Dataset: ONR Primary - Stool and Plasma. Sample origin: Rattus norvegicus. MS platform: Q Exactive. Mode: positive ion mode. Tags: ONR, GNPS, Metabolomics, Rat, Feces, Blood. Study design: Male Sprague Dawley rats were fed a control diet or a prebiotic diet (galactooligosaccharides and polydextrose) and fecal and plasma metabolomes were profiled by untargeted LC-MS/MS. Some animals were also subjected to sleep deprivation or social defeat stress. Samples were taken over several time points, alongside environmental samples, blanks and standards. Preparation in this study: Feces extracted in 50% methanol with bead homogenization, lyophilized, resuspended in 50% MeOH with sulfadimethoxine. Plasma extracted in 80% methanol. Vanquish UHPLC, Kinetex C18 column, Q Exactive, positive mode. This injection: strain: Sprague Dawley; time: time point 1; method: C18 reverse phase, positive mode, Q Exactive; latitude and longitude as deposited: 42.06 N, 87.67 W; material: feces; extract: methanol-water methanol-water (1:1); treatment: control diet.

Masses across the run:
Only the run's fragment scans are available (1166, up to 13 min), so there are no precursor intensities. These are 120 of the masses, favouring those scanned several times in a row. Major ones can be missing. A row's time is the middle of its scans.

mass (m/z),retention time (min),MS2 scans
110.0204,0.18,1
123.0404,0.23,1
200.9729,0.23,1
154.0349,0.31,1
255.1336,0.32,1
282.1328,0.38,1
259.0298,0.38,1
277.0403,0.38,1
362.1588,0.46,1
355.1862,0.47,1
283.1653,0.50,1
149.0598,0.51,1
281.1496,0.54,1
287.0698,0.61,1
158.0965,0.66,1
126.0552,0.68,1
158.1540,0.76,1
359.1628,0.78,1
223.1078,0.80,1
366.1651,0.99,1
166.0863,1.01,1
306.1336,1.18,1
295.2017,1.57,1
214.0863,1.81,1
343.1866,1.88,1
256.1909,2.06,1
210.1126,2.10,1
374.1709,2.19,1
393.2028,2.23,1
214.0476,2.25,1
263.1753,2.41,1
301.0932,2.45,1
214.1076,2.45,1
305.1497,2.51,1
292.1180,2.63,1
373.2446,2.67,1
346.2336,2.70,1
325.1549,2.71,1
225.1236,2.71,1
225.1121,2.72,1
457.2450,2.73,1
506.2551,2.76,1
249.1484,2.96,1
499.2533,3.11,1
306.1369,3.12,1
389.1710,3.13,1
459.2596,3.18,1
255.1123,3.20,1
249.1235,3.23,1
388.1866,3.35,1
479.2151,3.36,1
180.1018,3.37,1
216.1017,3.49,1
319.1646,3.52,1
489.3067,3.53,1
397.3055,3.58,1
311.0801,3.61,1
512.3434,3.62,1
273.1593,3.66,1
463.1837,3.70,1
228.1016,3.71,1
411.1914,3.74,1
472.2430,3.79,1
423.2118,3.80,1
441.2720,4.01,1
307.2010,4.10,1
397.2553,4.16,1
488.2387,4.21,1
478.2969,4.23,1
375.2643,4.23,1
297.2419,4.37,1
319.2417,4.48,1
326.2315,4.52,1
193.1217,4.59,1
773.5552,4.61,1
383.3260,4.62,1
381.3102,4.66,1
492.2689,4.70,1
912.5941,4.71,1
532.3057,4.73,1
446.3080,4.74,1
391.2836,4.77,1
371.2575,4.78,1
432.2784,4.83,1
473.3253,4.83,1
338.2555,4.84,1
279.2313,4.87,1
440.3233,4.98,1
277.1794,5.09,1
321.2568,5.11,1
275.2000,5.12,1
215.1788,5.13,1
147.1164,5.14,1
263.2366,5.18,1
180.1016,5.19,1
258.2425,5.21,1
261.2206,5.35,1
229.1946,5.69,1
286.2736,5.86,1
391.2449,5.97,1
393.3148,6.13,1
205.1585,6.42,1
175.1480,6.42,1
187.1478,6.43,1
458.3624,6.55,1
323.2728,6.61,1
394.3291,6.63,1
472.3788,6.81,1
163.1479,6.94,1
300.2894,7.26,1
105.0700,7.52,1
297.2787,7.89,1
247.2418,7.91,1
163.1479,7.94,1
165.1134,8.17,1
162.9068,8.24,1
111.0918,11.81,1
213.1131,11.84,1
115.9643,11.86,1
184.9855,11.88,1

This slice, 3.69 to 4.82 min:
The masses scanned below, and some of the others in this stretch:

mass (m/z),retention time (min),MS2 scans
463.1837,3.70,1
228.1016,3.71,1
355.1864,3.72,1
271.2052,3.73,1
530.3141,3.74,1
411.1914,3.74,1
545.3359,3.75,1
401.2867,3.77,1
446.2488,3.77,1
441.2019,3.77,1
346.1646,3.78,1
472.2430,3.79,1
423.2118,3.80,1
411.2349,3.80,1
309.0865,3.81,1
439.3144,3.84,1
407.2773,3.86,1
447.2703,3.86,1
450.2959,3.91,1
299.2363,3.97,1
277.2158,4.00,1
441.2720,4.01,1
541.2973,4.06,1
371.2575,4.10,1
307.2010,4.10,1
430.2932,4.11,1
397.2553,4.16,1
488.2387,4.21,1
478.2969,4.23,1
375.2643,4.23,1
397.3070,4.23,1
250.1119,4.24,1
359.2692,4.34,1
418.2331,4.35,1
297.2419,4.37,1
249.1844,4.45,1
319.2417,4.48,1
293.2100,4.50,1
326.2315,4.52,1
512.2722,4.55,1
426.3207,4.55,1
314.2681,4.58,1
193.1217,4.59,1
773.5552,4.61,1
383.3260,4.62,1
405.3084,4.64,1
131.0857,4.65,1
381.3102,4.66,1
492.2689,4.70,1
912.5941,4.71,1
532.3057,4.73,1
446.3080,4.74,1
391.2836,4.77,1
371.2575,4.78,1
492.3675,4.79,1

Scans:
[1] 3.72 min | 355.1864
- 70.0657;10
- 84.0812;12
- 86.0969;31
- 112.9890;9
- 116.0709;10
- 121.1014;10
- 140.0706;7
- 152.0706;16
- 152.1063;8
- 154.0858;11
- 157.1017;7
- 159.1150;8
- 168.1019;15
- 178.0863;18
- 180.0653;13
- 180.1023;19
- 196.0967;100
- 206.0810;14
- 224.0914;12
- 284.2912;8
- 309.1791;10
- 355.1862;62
Likely formula C17H26N2O6 ([M+H]+, ion C17H27N2O6+). Class: Carboxylic acids and derivatives.
Peaks: 355.1862: C17H27N2O6+ precursor | 224.0914: C11H14NO4+ | 206.0810: C11H12NO3+ | 196.0967: C10H14NO3+ | 180.1023: C10H14NO2+ | 180.0653: C9H10NO3+ | 178.0863: C10H12NO2+ | 168.1019: C9H14NO2+ | 157.1017: C12H13+ | 154.0858: C8H12NO2+ | 152.1063: C9H14NO+ | 152.0706: C8H10NO2+ | 140.0706: C7H10NO2+ | 121.1014: C9H13+ | 116.0709: C5H10NO2+ | 86.0969: C5H12N+ | 84.0812: C5H10N+ | 70.0657: C4H8N+

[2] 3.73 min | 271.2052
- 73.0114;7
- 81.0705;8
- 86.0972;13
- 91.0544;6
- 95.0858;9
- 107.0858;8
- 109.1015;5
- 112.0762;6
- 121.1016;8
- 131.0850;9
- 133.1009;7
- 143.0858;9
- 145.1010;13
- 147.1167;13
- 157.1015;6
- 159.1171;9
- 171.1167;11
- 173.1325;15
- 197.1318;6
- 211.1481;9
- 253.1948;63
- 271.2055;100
Mass differences fit H2O to 253.1948. Small ions: 173.1325 C13H17+, 171.1167 C13H15+, 159.1171 C12H15+, 157.1015 C12H13+, 147.1167 C11H15+, 145.1010 C11H13+, 143.0858 C11H11+, 133.1009 C10H13+, 121.1016 C9H13+, 109.1015 C8H13+, 107.0858 C8H11+, 95.0858 C7H11+, 91.0544 C7H7+, 81.0705 C6H9+. Formula: undetermined. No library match.

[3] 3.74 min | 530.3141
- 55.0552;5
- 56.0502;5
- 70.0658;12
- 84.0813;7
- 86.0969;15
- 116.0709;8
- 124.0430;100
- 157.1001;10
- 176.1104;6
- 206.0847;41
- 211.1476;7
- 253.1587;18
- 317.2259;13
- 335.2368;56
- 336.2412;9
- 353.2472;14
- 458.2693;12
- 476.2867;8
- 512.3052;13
Ion formula probably C27H48NO7S+. This spectrum alone may not be enough to confirm it.
Peaks: 512.3052: C27H46NO6S+ (H2O lost) | 458.2693: C24H42O6S+• | 353.2472: C24H33O2+ | 335.2368: C24H31O+ | 317.2259: C24H29+ | 253.1587: C18H21O+ | 211.1476: C16H19+ | 206.0847: C8H16NO3S+ | 176.1104: C8H18NOS+ | 124.0430: C3H10NO2S+ | 116.0709: C5H10NO2+ | 86.0969: C5H12N+ | 84.0813: C5H10N+ | 70.0658: C4H8N+ | 56.0502: C3H6N+ | 55.0552: C4H7+

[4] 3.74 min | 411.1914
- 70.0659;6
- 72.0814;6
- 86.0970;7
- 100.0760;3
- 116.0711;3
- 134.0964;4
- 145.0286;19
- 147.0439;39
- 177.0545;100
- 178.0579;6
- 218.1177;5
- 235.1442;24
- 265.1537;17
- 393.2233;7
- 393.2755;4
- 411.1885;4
Likely COc1cc(C=CC(=O)NCCCCNC(=O)C=Cc2ccc(O)cc2)ccc1O (C23H26N2O5, [M+H]+). Class: Cinnamic acids and derivatives.
Possible structures for C23H26N2O5 [M+H]+ (probability): COc1cc(C=CC(=O)NCCCCNC(=O)C=Cc2ccc(O)cc2)ccc1O (71%) | Coumaroyl feruloylputrescine, COc1cc(C=CC(=O)N(CCCCN)C(=O)C=Cc2ccc(O)cc2)ccc1O (4%) | other (25%)
Peaks: 411.1885: C23H27N2O5+ precursor | 235.1442: C13H19N2O2+ (*NCCCCNC(=O)C=Cc1ccc(O)cc1) | 218.1177: C13H16NO2+ (*CCCCNC(=O)C=Cc1ccc(O)cc1) | 177.0545: C10H9O3+ feruloyl acylium | 147.0439: C9H7O2+ coumaroyl acylium | 145.0286: C9H5O2+ | 86.0970: C5H12N+ | 72.0814: C4H10N+ | 70.0659: C4H8N+

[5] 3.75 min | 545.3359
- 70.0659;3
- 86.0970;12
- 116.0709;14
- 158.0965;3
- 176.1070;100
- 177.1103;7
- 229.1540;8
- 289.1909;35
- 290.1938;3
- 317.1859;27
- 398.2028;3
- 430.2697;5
Small ions: 116.0709 C5H10NO2+, 86.0970 C5H12N+. Formula: undetermined. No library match.

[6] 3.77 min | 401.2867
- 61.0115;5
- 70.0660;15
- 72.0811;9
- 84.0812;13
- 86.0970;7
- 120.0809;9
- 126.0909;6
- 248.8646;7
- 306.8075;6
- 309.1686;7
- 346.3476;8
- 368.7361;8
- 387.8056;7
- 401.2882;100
Ion formula probably C18H37N6O4+. This spectrum alone may not be enough to confirm it.
Peaks: 401.2882: C18H37N6O4+ precursor | 126.0909: C7H12NO+ | 120.0809: C8H10N+ | 86.0970: C5H12N+ | 84.0812: C5H10N+ | 72.0811: C4H10N+ | 70.0660: C4H8N+

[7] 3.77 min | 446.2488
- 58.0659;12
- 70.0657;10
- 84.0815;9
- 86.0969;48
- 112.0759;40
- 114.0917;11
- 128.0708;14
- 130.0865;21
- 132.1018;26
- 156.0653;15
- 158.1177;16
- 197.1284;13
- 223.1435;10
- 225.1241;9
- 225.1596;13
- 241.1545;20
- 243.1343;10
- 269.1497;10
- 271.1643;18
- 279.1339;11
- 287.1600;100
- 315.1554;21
Likely formula C20H35N3O8 ([M+H]+, ion C20H36N3O8+).
Peaks: 315.1554: C14H23N2O6+ | 287.1600: C13H23N2O5+ | 269.1497: C13H21N2O4+ | 243.1343: C11H19N2O4+ | 241.1545: C12H21N2O3+ | 225.1596: C12H21N2O2+ | 225.1241: C11H17N2O3+ | 223.1435: C12H19N2O2+ | 197.1284: C10H17N2O2+ | 158.1177: C8H16NO2+ | 156.0653: C7H10NO3+ | 132.1018: C6H14NO2+ | 130.0865: C6H12NO2+ | 128.0708: C6H10NO2+ | 114.0917: C6H12NO+ | 112.0759: C6H10NO+ | 86.0969: C5H12N+ | 84.0815: C5H10N+ | 70.0657: C4H8N+ | 58.0659: C3H8N+

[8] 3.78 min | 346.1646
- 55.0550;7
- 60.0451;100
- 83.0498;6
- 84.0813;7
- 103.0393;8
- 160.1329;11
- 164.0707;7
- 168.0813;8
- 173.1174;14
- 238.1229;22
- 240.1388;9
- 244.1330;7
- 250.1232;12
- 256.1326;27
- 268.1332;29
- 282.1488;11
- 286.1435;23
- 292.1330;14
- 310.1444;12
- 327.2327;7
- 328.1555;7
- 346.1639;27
Likely formula C19H23NO5 ([M+H]+, ion C19H24NO5+).
Peaks: 346.1639: C19H24NO5+ precursor | 328.1555: C19H22NO4+ (H2O lost) | 310.1444: C19H20NO3+ (2 H2O lost) | 292.1330: C19H18NO2+ (3 H2O lost) | 286.1435: C17H20NO3+ (C2H4O2 lost) | 282.1488: C18H20NO2+ (CH2O2 + H2O lost) | 268.1332: C17H18NO2+ (C2H6O3 lost) | 256.1326: C16H18NO2+ (C3H6O3 lost) | 250.1232: C17H16NO+ | 244.1330: C15H18NO2+ | 240.1388: C16H18NO+ | 238.1229: C16H16NO+ | 173.1174: C9H17O3+ | 168.0813: C12H10N+ | 164.0707: C9H10NO2+ | 160.1329: C8H18NO2+ | 103.0393: C4H7O3+ | 84.0813: C5H10N+ | 83.0498: C5H7O+ | 60.0451: C2H6NO+ | 55.0550: C4H7+

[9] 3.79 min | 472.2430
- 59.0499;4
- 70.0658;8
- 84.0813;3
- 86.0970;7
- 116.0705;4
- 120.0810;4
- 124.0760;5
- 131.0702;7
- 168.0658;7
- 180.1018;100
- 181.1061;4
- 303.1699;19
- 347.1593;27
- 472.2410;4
Ion formula probably C25H34N3O6+. This spectrum alone may not be enough to confirm it.
Possible structures for C25H33N3O6 [M+H]+ (probability): O=C(C=Cc1ccc(O)c(O)c1)NCCCCNCCCNC(=O)CCc1ccc(O)c(O)c1 (14%) | NCCCCN(CCCNC(=O)CCc1ccc(O)c(O)c1)C(=O)C=Cc1ccc(O)c(O)c1 (in silico) (3%) | other (83%)
Peaks: 472.2410: C25H34N3O6+ precursor | 347.1593: C18H23N2O5+ | 303.1699: C17H23N2O3+ | 180.1018: C10H14NO2+ | 168.0658: C8H10NO3+ | 131.0702: C6H11O3+ | 124.0760: C7H10NO+ | 120.0810: C8H10N+ | 116.0705: C5H10NO2+ | 86.0970: C5H12N+ | 70.0658: C4H8N+ | 59.0499: C3H7O+

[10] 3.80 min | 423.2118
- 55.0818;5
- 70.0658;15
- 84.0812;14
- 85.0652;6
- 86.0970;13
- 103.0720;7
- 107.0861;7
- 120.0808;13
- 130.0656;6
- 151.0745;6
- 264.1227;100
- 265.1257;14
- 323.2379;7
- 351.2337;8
Likely formula C21H30N2O7 ([M+H]+, ion C21H31N2O7+).
Possible structures for C21H30N2O7 [M+H]+ (probability): CC(C)CC(NC(=O)C(Cc1ccccc1)NC(CCCC(=O)O)C(=O)O)C(=O)O (in silico) (10%) | CCC(C)C(NC(=O)C(Cc1ccccc1)NC(CCCC(=O)O)C(=O)O)C(=O)O (in silico) (4%) | other (86%)
Peaks: 264.1227: C14H18NO4+ | 130.0656: C9H8N+ | 120.0808: C8H10N+ | 107.0861: C8H11+ | 86.0970: C5H12N+ | 85.0652: C5H9O+ | 84.0812: C5H10N+ | 70.0658: C4H8N+

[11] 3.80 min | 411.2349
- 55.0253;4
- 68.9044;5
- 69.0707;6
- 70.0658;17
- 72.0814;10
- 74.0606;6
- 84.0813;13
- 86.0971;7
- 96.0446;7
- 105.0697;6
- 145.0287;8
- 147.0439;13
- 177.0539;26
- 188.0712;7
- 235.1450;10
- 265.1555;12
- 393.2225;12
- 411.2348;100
Small ions: 105.0697 C8H9+, 96.0446 C5H6NO+, 86.0971 C5H12N+, 84.0813 C5H10N+, 74.0606 C3H8NO+, 72.0814 C4H10N+, 70.0658 C4H8N+. Formula: undetermined. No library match.

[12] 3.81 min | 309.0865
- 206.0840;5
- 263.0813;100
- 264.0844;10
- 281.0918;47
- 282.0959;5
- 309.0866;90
Likely Flazin, O=C(O)c1cc2c([nH]c3ccccc32)c(-c2ccc(CO)o2)n1 (C17H12N2O4, [M+H]+).
Possible structures for C17H12N2O4 [M+H]+ (probability): Flazin, O=C(O)c1cc2c([nH]c3ccccc32)c(-c2ccc(CO)o2)n1 (75%) | other (25%)
Peaks: 309.0866: C17H13N2O4+ precursor | 281.0918: C16H13N2O3+ (CO lost) | 263.0813: C16H11N2O2+ (CH2O2 lost)

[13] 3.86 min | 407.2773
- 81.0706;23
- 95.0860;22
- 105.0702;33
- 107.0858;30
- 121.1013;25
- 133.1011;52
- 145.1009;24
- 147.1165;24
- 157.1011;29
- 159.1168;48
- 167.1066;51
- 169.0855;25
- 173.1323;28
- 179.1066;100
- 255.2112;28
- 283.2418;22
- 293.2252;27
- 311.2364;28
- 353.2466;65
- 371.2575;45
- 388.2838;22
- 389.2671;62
Likely formula C24H38O5 ([M+H]+, ion C24H39O5+). Class: Steroids and steroid derivatives.
Peaks: 371.2575: C24H35O3+ (2 H2O lost) | 311.2364: C22H31O+ | 283.2418: C21H31+ | 255.2112: C19H27+ | 179.1066: C11H15O2+ | 173.1323: C13H17+ | 169.0855: C9H13O3+ | 167.1066: C10H15O2+ | 159.1168: C12H15+ | 157.1011: C12H13+ | 147.1165: C11H15+ | 145.1009: C11H13+ | 133.1011: C10H13+ | 121.1013: C9H13+ | 107.0858: C8H11+ | 105.0702: C8H9+ | 95.0860: C7H11+ | 81.0706: C6H9+

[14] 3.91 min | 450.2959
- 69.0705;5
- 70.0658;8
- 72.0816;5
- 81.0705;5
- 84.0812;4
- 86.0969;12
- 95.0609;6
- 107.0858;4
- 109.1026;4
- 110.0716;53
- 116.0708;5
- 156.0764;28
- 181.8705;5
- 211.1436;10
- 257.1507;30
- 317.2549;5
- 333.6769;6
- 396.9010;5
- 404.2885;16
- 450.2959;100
Likely formula C24H39N3O5 ([M+H]+, ion C24H40N3O5+). Class: Carboxylic acids and derivatives.
Peaks: 450.2959: C24H40N3O5+ precursor | 257.1507: C12H21N2O4+ | 211.1436: C11H19N2O2+ | 156.0764: C6H10N3O2+ | 116.0708: C5H10NO2+ | 110.0716: C5H8N3+ | 107.0858: C8H11+ | 95.0609: C5H7N2+ | 86.0969: C5H12N+ | 84.0812: C5H10N+ | 81.0705: C6H9+ | 72.0816: C4H10N+ | 70.0658: C4H8N+ | 69.0705: C5H9+

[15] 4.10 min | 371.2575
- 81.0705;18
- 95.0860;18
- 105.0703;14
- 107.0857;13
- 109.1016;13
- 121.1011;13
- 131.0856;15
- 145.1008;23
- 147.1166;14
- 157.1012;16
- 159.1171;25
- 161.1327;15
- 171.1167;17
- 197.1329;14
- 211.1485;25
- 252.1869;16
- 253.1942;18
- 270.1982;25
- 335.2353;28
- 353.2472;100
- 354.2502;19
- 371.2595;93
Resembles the [M+H-2H2O]+ spectrum of Muricholic acid (CC(CCC(=O)O)C1CCC2C3C(O)C(O)C4CC(O)CCC4(C)C3CCC12C, m/z 373.2737); the precursor differs by -H2. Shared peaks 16, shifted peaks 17. Ion formula C24H35O3+. The scaffold is a hypothesis.
Peaks: 371.2595: C24H35O3+ precursor | 353.2472: C24H33O2+ (H2O lost) | 252.1869: C19H24+• | 211.1485: C16H19+ | 197.1329: C15H17+ | 171.1167: C13H15+ | 161.1327: C12H17+ | 159.1171: C12H15+ | 157.1012: C12H13+ | 147.1166: C11H15+ | 145.1008: C11H13+ | 131.0856: C10H11+ | 121.1011: C9H13+ | 109.1016: C8H13+ | 107.0857: C8H11+ | 105.0703: C8H9+ | 95.0860: C7H11+ | 81.0705: C6H9+

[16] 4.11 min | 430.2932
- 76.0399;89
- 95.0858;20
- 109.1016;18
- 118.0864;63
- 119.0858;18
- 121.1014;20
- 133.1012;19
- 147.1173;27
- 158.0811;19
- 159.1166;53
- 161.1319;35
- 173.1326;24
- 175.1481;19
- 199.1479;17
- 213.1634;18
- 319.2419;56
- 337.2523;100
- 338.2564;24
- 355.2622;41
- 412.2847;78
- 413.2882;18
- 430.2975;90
Composition C26H40NO4+; not identified further. Class: Steroids and steroid derivatives.
Peaks: 430.2975: C26H40NO4+ precursor | 412.2847: C26H38NO3+ (H2O lost) | 337.2523: C24H33O+ (C2H7NO3 lost) | 319.2419: C24H31+ | 213.1634: C16H21+ | 199.1479: C15H19+ | 175.1481: C13H19+ | 173.1326: C13H17+ | 161.1319: C12H17+ | 159.1166: C12H15+ | 158.0811: C7H12NO3+ | 147.1173: C11H15+ | 133.1012: C10H13+ | 121.1014: C9H13+ | 119.0858: C9H11+ | 118.0864: C5H12NO2+ | 109.1016: C8H13+ | 95.0858: C7H11+ | 76.0399: C2H6NO2+

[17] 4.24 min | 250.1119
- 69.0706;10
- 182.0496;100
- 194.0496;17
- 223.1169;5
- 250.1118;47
Tentatively N-(3-methylbut-2-enyl)-2-methylsulfanyl-7H-purin-6-amine, CSc1nc(NCC=C(C)C)c2[nH]cnc2n1 (C11H15N5S, [M+H]+).
Possible structures for C11H15N5S [M+H]+ (probability): N-(3-methylbut-2-enyl)-2-methylsulfanyl-7H-purin-6-amine, CSc1nc(NCC=C(C)C)c2[nH]cnc2n1 (62%) | other (38%)
Peaks: 250.1118: C11H16N5S+ precursor | 194.0496: C7H8N5S+ (C4H8 lost) | 182.0496: C6H8N5S+ (C5H8 lost) | 69.0706: C5H9+

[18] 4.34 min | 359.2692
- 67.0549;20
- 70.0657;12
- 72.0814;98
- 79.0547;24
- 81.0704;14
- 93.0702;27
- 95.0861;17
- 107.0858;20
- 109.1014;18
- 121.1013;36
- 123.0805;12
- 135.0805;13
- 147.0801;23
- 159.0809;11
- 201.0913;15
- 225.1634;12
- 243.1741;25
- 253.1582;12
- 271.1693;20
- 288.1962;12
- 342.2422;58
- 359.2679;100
Ion formula probably C22H35N2O2+.
Peaks: 359.2679: C22H35N2O2+ precursor | 342.2422: C22H32NO2+ (NH3 lost) | 288.1962: C18H26NO2+ (C4H9N lost) | 271.1693: C18H23O2+ (C4H12N2 lost) | 243.1741: C17H23O+ | 225.1634: C17H21+ | 201.0913: C13H13O2+ | 159.0809: C11H11O+ | 147.0801: C10H11O+ | 135.0805: C9H11O+ | 123.0805: C8H11O+ | 121.1013: C9H13+ | 109.1014: C8H13+ | 107.0858: C8H11+ | 95.0861: C7H11+ | 93.0702: C7H9+ | 81.0704: C6H9+ | 79.0547: C6H7+ | 72.0814: C4H10N+ | 70.0657: C4H8N+ | 67.0549: C5H7+

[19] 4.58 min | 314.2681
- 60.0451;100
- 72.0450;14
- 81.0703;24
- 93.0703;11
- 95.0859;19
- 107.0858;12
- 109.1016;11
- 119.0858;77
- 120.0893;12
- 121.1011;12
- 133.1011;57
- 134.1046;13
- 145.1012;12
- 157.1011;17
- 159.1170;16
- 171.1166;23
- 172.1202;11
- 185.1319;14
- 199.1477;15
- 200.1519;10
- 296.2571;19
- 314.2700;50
Composition C18H36NO3+; not identified further.
Possible structures for C18H35NO3 [M+H]+ (probability): 12-[5-hydroxy-6-(hydroxymethyl)piperidin-2-yl]dodecan-2-one, CC(=O)CCCCCCCCCCC1CCC(O)C(CO)N1 (10%) | Prosopinine, CCC(=O)CCCCCCCCCC1CCC(O)C(CO)N1 (7%) | other (83%)
Peaks: 314.2700: C18H36NO3+ precursor | 171.1166: C13H15+ | 159.1170: C12H15+ | 157.1011: C12H13+ | 145.1012: C11H13+ | 133.1011: C10H13+ | 121.1011: C9H13+ | 119.0858: C9H11+ | 109.1016: C8H13+ | 107.0858: C8H11+ | 95.0859: C7H11+ | 93.0703: C7H9+ | 81.0703: C6H9+ | 72.0450: C3H6NO+ | 60.0451: C2H6NO+

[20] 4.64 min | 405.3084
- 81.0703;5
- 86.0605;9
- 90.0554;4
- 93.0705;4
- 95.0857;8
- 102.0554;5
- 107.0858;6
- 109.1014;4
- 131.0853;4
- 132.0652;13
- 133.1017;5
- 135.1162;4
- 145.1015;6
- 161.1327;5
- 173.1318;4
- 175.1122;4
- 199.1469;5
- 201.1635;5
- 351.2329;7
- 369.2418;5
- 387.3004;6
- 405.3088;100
Likely formula C22H42N2O3 ([M+Na]+, ion C22H42N2NaO3+). This ion alone may not settle the call.
Peaks: 405.3088: C22H42N2NaO3+ precursor | 201.1635: C15H21+ | 175.1122: C12H15O+ | 173.1318: C13H17+ | 161.1327: C12H17+ | 145.1015: C11H13+ | 135.1162: C10H15+ | 133.1017: C10H13+ | 132.0652: C5H10NO3+ | 131.0853: C10H11+ | 109.1014: C8H13+ | 107.0858: C8H11+ | 102.0554: C4H8NO2+ | 95.0857: C7H11+ | 93.0705: C7H9+ | 90.0554: C3H8NO2+ | 86.0605: C4H8NO+ | 81.0703: C6H9+

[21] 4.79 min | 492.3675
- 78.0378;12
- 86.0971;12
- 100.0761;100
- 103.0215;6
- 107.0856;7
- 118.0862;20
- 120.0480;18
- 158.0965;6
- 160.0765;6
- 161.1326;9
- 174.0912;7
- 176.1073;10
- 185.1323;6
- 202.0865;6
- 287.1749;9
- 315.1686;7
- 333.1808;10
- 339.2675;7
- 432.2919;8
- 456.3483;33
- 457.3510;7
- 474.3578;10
Likely formula C29H49NO5 ([M+H]+, ion C29H50NO5+). Class: Steroids and steroid derivatives.
Possible structures for C29H49NO5 [M+H]+ (probability): CCOC(=O)CCNC(=O)CCC(C)C1CCC2C3C(O)CC4CC(O)CCC4(C)C3CCC12C (5%) | CCC(NC(=O)CCC(C)C1CCC2C3C(O)CC4CC(O)CCC4(C)C3CCC12C)C(=O)OC (5%) | other (90%)
Peaks: 474.3578: C29H48NO4+ (H2O lost) | 456.3483: C29H46NO3+ (2 H2O lost) | 202.0865: C12H12NO2+ | 185.1323: C14H17+ | 176.1073: C11H14NO+ | 174.0912: C11H12NO+ | 161.1326: C12H17+ | 160.0765: C10H10NO+ | 158.0965: C11H12N+ | 118.0862: C5H12NO2+ | 107.0856: C8H11+ | 100.0761: C5H10NO+ | 86.0971: C5H12N+

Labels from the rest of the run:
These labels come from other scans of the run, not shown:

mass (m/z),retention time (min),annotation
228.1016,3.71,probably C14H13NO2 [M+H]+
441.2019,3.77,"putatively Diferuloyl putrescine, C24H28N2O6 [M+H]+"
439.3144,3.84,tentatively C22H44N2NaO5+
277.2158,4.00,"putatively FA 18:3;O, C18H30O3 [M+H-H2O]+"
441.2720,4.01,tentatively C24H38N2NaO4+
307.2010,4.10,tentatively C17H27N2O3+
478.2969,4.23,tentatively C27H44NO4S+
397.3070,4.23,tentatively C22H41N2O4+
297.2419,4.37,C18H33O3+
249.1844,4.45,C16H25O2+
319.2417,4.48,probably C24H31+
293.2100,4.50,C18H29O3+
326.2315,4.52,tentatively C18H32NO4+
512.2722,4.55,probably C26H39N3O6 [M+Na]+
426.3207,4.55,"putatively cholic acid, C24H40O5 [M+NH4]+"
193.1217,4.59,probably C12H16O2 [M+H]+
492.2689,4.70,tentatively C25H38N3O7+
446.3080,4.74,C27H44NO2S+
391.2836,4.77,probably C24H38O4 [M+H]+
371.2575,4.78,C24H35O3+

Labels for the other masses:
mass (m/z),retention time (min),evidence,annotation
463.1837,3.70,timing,probably [M+Na]+ of the molecule that gives 441.2019 (putatively Diferuloyl putrescine)
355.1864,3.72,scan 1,probably C17H26N2O6 [M+H]+
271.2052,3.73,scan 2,no label
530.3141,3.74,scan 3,tentatively C27H48NO7S+
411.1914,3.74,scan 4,"likely COc1cc(C=CC(=O)NCCCCNC(=O)C=Cc2ccc(O)cc2)ccc1O, C23H26N2O5 [M+H]+"
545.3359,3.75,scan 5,no label
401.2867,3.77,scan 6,tentatively C18H37N6O4+
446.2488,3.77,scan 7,probably C20H35N3O8 [M+H]+
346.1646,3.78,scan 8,probably C19H23NO5 [M+H]+
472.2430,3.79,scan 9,tentatively C25H34N3O6+
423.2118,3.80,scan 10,probably C21H30N2O7 [M+H]+
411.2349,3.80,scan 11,no label
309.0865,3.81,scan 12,"likely Flazin, C17H12N2O4 [M+H]+"
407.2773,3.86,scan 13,probably C24H38O5 [M+H]+
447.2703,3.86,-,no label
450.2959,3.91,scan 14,probably C24H39N3O5 [M+H]+
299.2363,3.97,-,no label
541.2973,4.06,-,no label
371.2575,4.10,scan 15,C24H35O3+
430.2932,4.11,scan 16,C26H40NO4+
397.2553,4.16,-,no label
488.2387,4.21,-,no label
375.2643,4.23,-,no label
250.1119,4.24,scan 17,"tentatively N-(3-methylbut-2-enyl)-2-methylsulfanyl-7H-purin-6-amine, C11H15N5S [M+H]+"
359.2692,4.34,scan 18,tentatively C22H35N2O2+
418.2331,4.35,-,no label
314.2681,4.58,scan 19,C18H36NO3+
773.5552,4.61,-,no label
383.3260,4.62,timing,probably [M+H]+ of the molecule that gives 405.3084 (C22H42N2O3)
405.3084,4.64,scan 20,probably C22H42N2O3 [M+Na]+
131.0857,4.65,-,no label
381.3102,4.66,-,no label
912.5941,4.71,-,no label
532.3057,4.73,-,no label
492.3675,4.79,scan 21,probably C29H49NO5 [M+H]+

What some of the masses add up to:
- At 3.77 min, 2 masses probably come from one molecule, putatively Diferuloyl putrescine (C24H28N2O6): 441.2019 [M+H]+ and 463.1837 [M+Na]+.
- At 4.64 min, 2 masses probably come from one molecule, C22H42N2O3: 405.3084 [M+Na]+ and 383.3260 [M+H]+.